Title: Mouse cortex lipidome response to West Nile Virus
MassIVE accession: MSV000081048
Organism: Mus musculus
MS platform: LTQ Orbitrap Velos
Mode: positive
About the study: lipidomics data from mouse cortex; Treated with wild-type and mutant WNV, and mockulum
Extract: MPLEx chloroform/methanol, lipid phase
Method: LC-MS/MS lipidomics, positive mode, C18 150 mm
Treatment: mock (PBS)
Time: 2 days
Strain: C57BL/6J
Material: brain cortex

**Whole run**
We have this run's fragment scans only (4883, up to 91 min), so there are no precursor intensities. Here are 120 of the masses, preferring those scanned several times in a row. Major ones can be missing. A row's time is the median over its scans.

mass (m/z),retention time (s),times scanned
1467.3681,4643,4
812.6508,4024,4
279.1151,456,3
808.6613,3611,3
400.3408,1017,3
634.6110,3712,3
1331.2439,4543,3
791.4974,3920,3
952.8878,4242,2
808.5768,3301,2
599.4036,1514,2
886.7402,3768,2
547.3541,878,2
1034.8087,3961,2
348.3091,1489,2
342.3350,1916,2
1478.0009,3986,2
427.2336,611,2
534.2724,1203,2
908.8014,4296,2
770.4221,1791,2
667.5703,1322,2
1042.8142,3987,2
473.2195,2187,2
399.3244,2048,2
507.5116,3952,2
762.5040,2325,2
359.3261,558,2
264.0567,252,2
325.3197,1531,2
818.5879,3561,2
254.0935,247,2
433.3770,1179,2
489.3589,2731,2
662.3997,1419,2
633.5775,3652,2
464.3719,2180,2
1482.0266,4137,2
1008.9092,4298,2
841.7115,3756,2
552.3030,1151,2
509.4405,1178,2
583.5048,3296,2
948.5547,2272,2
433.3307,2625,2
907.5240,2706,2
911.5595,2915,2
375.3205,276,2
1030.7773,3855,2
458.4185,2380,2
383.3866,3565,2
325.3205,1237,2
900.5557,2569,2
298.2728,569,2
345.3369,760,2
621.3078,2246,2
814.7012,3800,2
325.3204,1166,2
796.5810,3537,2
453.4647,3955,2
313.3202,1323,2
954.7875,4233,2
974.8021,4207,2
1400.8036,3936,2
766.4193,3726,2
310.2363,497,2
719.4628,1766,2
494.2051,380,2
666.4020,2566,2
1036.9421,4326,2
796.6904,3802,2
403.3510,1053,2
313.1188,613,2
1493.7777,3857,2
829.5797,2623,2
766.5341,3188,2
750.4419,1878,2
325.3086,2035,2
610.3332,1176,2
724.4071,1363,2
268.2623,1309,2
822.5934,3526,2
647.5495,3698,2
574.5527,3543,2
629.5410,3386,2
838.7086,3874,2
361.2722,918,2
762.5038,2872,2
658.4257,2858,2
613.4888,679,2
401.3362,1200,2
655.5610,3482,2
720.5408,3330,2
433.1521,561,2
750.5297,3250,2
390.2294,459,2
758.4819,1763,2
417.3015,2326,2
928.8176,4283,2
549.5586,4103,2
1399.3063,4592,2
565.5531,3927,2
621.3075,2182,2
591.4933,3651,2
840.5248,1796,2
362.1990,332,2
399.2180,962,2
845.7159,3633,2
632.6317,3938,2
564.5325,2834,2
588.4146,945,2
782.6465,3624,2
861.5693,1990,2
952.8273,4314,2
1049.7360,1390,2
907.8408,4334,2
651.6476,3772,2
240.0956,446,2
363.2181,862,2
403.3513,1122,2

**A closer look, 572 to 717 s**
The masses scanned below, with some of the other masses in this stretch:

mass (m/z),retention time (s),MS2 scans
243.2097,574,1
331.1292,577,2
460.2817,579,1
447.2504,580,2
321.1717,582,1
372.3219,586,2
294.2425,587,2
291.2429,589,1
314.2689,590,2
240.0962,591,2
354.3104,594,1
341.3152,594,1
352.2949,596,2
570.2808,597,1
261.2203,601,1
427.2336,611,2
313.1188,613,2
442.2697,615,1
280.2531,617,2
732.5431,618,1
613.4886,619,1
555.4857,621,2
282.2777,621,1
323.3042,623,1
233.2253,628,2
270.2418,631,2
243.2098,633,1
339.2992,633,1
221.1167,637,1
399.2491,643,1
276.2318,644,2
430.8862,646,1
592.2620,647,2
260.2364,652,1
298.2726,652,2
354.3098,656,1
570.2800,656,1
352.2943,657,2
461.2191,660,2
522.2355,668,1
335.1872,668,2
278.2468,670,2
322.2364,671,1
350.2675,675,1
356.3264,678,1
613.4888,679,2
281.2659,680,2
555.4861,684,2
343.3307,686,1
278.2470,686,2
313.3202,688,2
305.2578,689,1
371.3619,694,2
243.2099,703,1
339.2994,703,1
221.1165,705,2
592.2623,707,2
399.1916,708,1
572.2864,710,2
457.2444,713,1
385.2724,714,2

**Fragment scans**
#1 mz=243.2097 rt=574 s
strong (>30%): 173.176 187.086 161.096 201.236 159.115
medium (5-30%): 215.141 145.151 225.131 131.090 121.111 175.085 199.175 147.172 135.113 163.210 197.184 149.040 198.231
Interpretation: The ion is C18H27+. This scan alone may not settle the call. Much of the strong signal is not assigned to this ion.

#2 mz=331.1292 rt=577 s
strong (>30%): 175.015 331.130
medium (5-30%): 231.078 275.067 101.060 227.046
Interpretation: Best ion formula, uncertain: C15H24O6P+. (p = 0.50).
Fragment ions: 101.060 C5H9O2+; 175.015 C6H8O4P+ loss of C9H16O2; 227.046 C10H12O4P+ loss of C5H12O2; 231.078 C10H16O4P+ loss of C5H8O2; 275.067 C11H16O6P+ loss of C4H8; 331.130 C15H24O6P+ precursor
Structure candidates for C15H23O6P [M+H]+, most likely first: CCCCOP(=O)(OCC1(CO)COC1)Oc1ccccc1 (in silico): 0.15; none of these: 0.85

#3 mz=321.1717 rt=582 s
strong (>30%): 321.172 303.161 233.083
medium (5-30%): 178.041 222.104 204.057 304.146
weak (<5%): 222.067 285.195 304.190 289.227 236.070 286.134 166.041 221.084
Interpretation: C18H26ClN2O+; most likely C18H25ClN2O as [M+H]+. No structure assigned. (p = 0.89).
Fragment ions: 178.041 C10H9ClN+ loss of C8H17NO; 204.057 C12H11ClN+ loss of C6H15NO; 222.067 C12H13ClNO+ loss of C6H13N; 222.104 C13H17ClN+ loss of C5H9NO; 233.083 C13H14ClN2+ loss of C5H12O; 285.195 C18H25N2O+ loss of HCl; 303.161 C18H24ClN2+ loss of H2O; 304.146 C18H23ClNO+ loss of NH3; 321.172 C18H26ClN2O+ precursor

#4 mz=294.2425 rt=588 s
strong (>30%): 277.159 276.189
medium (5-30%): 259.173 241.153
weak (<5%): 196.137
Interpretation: The ion is C18H32NO2+. This scan alone may not settle the call. Much of the strong signal is not assigned to this ion.

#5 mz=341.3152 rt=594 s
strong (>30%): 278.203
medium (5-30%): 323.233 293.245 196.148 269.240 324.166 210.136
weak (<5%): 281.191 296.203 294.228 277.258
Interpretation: Best ion formula, uncertain: C20H41N2O2+. This scan alone may not settle the call.

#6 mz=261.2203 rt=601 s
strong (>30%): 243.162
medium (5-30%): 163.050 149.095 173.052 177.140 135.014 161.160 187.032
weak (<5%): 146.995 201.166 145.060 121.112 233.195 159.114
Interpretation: The ion is C18H29O+. This scan alone may not settle the call. Much of the strong signal is not assigned to this ion.

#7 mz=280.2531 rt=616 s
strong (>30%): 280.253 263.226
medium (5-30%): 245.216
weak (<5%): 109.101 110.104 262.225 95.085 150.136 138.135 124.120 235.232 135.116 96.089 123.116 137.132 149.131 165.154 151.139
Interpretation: Losses from the precursor: NH3 to 263.226, H2O + NH3 to 245.216.

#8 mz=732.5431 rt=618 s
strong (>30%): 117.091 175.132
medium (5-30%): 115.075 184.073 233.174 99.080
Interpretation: [M+NH4]+ of C36H74O13, probably PPG (12), CC(O)COC(C)COC(C)COC(C)COC(C)COC(C)COC(C)COC(C)COC(C)COC(C)COC(C)COC(C)CO. (p = 0.88). Likely class: Organooxygen compounds.
Fragment ions: 99.080 C6H11O+; 115.075 C6H11O2+; 117.091 C6H13O2+; 175.132 C9H19O3+; 233.174 C12H25O4+
Structure candidates for C36H74O13 [M+NH4]+, most likely first: PPG (12), CC(O)COC(C)COC(C)COC(C)COC(C)COC(C)COC(C)COC(C)COC(C)COC(C)COC(C)COC(C)CO: 0.88; none of these: 0.12

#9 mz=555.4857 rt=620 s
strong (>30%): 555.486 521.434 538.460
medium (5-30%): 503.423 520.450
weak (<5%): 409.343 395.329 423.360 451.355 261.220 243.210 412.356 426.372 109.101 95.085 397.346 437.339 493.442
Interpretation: Best ion formula, uncertain: C36H63N2O2+. This scan alone may not settle the call.

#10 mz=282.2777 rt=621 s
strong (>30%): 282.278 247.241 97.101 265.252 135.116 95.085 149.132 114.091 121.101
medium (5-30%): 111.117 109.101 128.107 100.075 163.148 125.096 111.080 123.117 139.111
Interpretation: Tentatively the lipid FA 18:1 amide (C18H35NO, [M+H]+). (p = 0.53).
Fragment ions: 95.085 C7H11+ loss of C11H25NO; 97.101 C7H13+ loss of C11H23NO; 100.075 C5H10NO+ loss of C13H26; 109.101 C8H13+ loss of C10H23NO; 111.080 C7H11O+ loss of C11H25N; 111.117 C8H15+ loss of C10H21NO; 114.091 C6H12NO+ loss of C12H24; 121.101 C9H13+; 123.117 C9H15+ loss of C9H21NO; 125.096 C8H13O+ loss of C10H23N; 128.107 C7H14NO+ loss of C11H22; 135.116 C10H15+; 139.111 C9H15O+ loss of C9H21N; 149.132 C11H17+; 247.241 C18H31+ loss of H2O + NH3; 265.252 C18H33O+ loss of NH3; 282.278 C18H36NO+ precursor

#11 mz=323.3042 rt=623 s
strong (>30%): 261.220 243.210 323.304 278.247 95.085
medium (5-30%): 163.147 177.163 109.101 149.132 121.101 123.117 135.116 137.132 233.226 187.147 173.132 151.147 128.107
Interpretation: Formula candidates: C20H39N2O+ 0.25. Losses from the precursor: C2H7N to 278.247. By mass alone: 163.147 C12H19+, 151.147 C11H19+, 149.132 C11H17+, 137.132 C10H17+, 135.116 C10H15+, 123.117 C9H15+, 121.101 C9H13+, 109.101 C8H13+, 95.085 C7H11+.

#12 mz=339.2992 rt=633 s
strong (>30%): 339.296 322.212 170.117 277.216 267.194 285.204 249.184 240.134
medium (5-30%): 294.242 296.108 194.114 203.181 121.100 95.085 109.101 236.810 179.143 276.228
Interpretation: Best ion formula, uncertain: C20H39N2O2+. This scan alone may not settle the call.

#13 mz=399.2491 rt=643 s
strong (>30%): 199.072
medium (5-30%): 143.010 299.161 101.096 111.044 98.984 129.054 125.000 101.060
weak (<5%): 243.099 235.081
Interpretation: Likely Tri(butoxyethyl)phosphate, CCCCOCCOP(=O)(OCCOCCCC)OCCOCCCC or a close isomer (C18H39O7P, [M+H]+). (p = 0.90). Likely class: Organic phosphoric acids and derivatives.
Fragment ions: 98.984 H4O4P+; 101.060 C5H9O2+; 101.096 C6H13O+; 111.044 C6H7O2+; 125.000 C2H6O4P+; 129.054 C6H9O3+; 143.010 C2H8O5P+; 199.072 C6H16O5P+; 243.099 C8H20O6P+ loss of C10H20O; 299.161 C12H28O6P+ loss of C6H12O
Structure candidates for C18H39O7P [M+H]+, most likely first: Tri(butoxyethyl)phosphate, CCCCOCCOP(=O)(OCCOCCCC)OCCOCCCC: 0.45; none of these: 0.55

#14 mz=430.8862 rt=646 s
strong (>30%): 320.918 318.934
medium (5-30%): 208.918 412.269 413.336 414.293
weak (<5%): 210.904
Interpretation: Reads as inorganic or metal-containing ion. This scan alone may not settle the call. (p = 0.78)

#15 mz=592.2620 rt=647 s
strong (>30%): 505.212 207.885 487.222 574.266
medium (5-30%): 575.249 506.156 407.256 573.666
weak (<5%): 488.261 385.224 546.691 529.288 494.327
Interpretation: The ion is C28H44NNaO9P+. This scan alone may not settle the call.

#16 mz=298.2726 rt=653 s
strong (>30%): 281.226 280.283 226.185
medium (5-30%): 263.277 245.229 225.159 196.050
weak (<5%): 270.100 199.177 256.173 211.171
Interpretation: Best ion formula, uncertain: C18H36NO2+. Much of the strong signal is not assigned to this ion.

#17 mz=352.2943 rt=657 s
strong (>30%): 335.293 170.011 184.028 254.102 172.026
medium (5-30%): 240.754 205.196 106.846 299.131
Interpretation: Best ion formula, uncertain: C20H38N3O2+. This scan alone may not settle the call.

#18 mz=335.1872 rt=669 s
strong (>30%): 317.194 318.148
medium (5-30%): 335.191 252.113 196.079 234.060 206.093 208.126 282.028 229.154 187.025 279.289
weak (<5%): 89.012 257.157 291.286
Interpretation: The ion is C19H28ClN2O+. This scan alone may not settle the call.

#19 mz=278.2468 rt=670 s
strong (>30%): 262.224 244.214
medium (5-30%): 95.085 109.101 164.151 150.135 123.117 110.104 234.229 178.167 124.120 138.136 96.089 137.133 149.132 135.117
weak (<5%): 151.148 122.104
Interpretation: The ion is C18H32NO+. This scan alone may not settle the call. Much of the strong signal is not assigned to this ion.

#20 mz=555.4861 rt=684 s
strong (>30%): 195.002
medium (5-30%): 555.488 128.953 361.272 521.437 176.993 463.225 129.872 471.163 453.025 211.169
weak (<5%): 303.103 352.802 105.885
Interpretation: Best ion formula, uncertain: C36H63N2O2+. Another ion of the same compound would help confirm this. Much of the strong signal is not assigned to this ion.

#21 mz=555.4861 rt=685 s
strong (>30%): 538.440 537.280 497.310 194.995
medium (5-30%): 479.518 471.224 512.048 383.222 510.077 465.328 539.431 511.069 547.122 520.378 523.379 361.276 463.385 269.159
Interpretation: Best ion formula, uncertain: C36H63N2O2+. Another ion of the same compound would help confirm this. Much of the strong signal is not assigned to this ion.

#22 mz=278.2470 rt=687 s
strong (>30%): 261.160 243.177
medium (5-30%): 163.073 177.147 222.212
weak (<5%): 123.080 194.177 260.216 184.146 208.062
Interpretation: The ion is C18H32NO+. This scan alone may not settle the call. Much of the strong signal is not assigned to this ion.

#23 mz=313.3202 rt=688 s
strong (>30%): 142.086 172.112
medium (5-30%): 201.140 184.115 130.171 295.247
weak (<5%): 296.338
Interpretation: The ion is C19H41N2O+. This scan alone may not settle the call.

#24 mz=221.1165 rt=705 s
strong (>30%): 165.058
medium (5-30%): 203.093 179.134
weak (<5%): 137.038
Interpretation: The ion is C13H17O3+. This scan alone may not settle the call. Much of the strong signal is not assigned to this ion.

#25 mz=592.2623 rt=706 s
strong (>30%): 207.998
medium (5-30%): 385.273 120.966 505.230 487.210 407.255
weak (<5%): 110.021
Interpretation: Probably LPS 22:6, C28H44NO9P, as [M+Na]+. (p = 0.79).
Fragment ions: 110.021 C3H5NNaO2+; 207.998 C3H8NNaO6P+; 385.273 C25H37O3+; 505.230 C25H39NaO7P+ loss of C3H5NO2

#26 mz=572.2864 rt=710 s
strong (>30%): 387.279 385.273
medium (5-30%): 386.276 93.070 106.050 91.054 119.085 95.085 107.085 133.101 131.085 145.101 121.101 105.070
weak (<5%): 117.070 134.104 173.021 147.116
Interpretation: By mass alone: 145.101 C11H13+, 133.101 C10H13+, 131.085 C10H11+, 121.101 C9H13+, 119.085 C9H11+, 107.085 C8H11+, 106.050 C3H8NO3+, 105.070 C8H9+, 95.085 C7H11+, 93.070 C7H9+, 91.054 C7H7+.

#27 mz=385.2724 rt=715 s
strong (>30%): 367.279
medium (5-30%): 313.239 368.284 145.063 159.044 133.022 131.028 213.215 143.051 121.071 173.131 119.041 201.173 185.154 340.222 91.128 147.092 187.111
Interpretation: Best ion formula, uncertain: C25H37O3+. Much of the strong signal is not assigned to this ion.

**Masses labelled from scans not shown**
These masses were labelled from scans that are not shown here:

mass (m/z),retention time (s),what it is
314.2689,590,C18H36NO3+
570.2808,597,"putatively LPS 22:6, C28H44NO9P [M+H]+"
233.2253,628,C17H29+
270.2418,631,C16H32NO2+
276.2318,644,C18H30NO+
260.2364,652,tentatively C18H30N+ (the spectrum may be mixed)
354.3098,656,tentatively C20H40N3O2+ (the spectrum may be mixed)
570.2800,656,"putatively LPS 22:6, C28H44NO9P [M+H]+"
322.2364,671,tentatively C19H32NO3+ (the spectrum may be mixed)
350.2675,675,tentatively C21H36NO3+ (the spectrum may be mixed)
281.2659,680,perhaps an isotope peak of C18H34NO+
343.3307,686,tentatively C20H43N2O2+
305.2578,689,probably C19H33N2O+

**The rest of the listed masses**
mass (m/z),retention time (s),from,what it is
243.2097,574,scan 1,probably C18H27+ (the spectrum may be mixed)
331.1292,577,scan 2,tentatively C15H24O6P+
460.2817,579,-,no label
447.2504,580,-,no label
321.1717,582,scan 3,probably C18H25ClN2O [M+H]+
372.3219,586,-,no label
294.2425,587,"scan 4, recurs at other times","probably C18H32NO2+ (the spectrum may be mixed) (perhaps background, or a peak's tail)"
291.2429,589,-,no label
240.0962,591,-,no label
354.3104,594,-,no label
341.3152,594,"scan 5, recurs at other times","tentatively C20H41N2O2+ (perhaps background, or a peak's tail)"
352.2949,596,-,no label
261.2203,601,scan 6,probably C18H29O+ (the spectrum may be mixed)
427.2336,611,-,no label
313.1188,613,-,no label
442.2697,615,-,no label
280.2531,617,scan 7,no label
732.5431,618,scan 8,"likely PPG (12), C36H74O13 [M+NH4]+, usually a lab contaminant"
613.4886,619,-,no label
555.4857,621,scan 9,tentatively C36H63N2O2+
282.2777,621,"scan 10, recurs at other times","tentatively FA 18:1 amide, C18H35NO [M+H]+, usually a lab contaminant (perhaps background, or a peak's tail)"
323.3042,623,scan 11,no label
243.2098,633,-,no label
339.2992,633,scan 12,tentatively C20H39N2O2+
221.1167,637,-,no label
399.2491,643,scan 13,"likely Tri(butoxyethyl)phosphate or an isomer, C18H39O7P [M+H]+, usually a lab contaminant"
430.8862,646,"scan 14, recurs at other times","probably an inorganic or metal-containing ion (perhaps background, or a peak's tail)"
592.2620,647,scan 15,probably C28H44NNaO9P+
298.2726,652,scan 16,tentatively C18H36NO2+ (the spectrum may be mixed)
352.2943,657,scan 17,tentatively C20H38N3O2+
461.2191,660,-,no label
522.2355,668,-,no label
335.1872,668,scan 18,probably C19H28ClN2O+
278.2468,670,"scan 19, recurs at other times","probably C18H32NO+ (the spectrum may be mixed) (perhaps background, or a peak's tail)"
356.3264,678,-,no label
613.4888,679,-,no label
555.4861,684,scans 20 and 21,tentatively C36H63N2O2+ (the spectrum may be mixed)
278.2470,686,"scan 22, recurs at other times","probably C18H32NO+ (the spectrum may be mixed) (perhaps background, or a peak's tail)"
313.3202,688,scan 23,probably C19H41N2O+
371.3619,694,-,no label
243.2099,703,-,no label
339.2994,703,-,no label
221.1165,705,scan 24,probably C13H17O3+ (the spectrum may be mixed)
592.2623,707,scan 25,"likely LPS 22:6, C28H44NO9P [M+Na]+"
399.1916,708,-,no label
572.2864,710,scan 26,no label
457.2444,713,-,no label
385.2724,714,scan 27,tentatively C25H37O3+ (the spectrum may be mixed)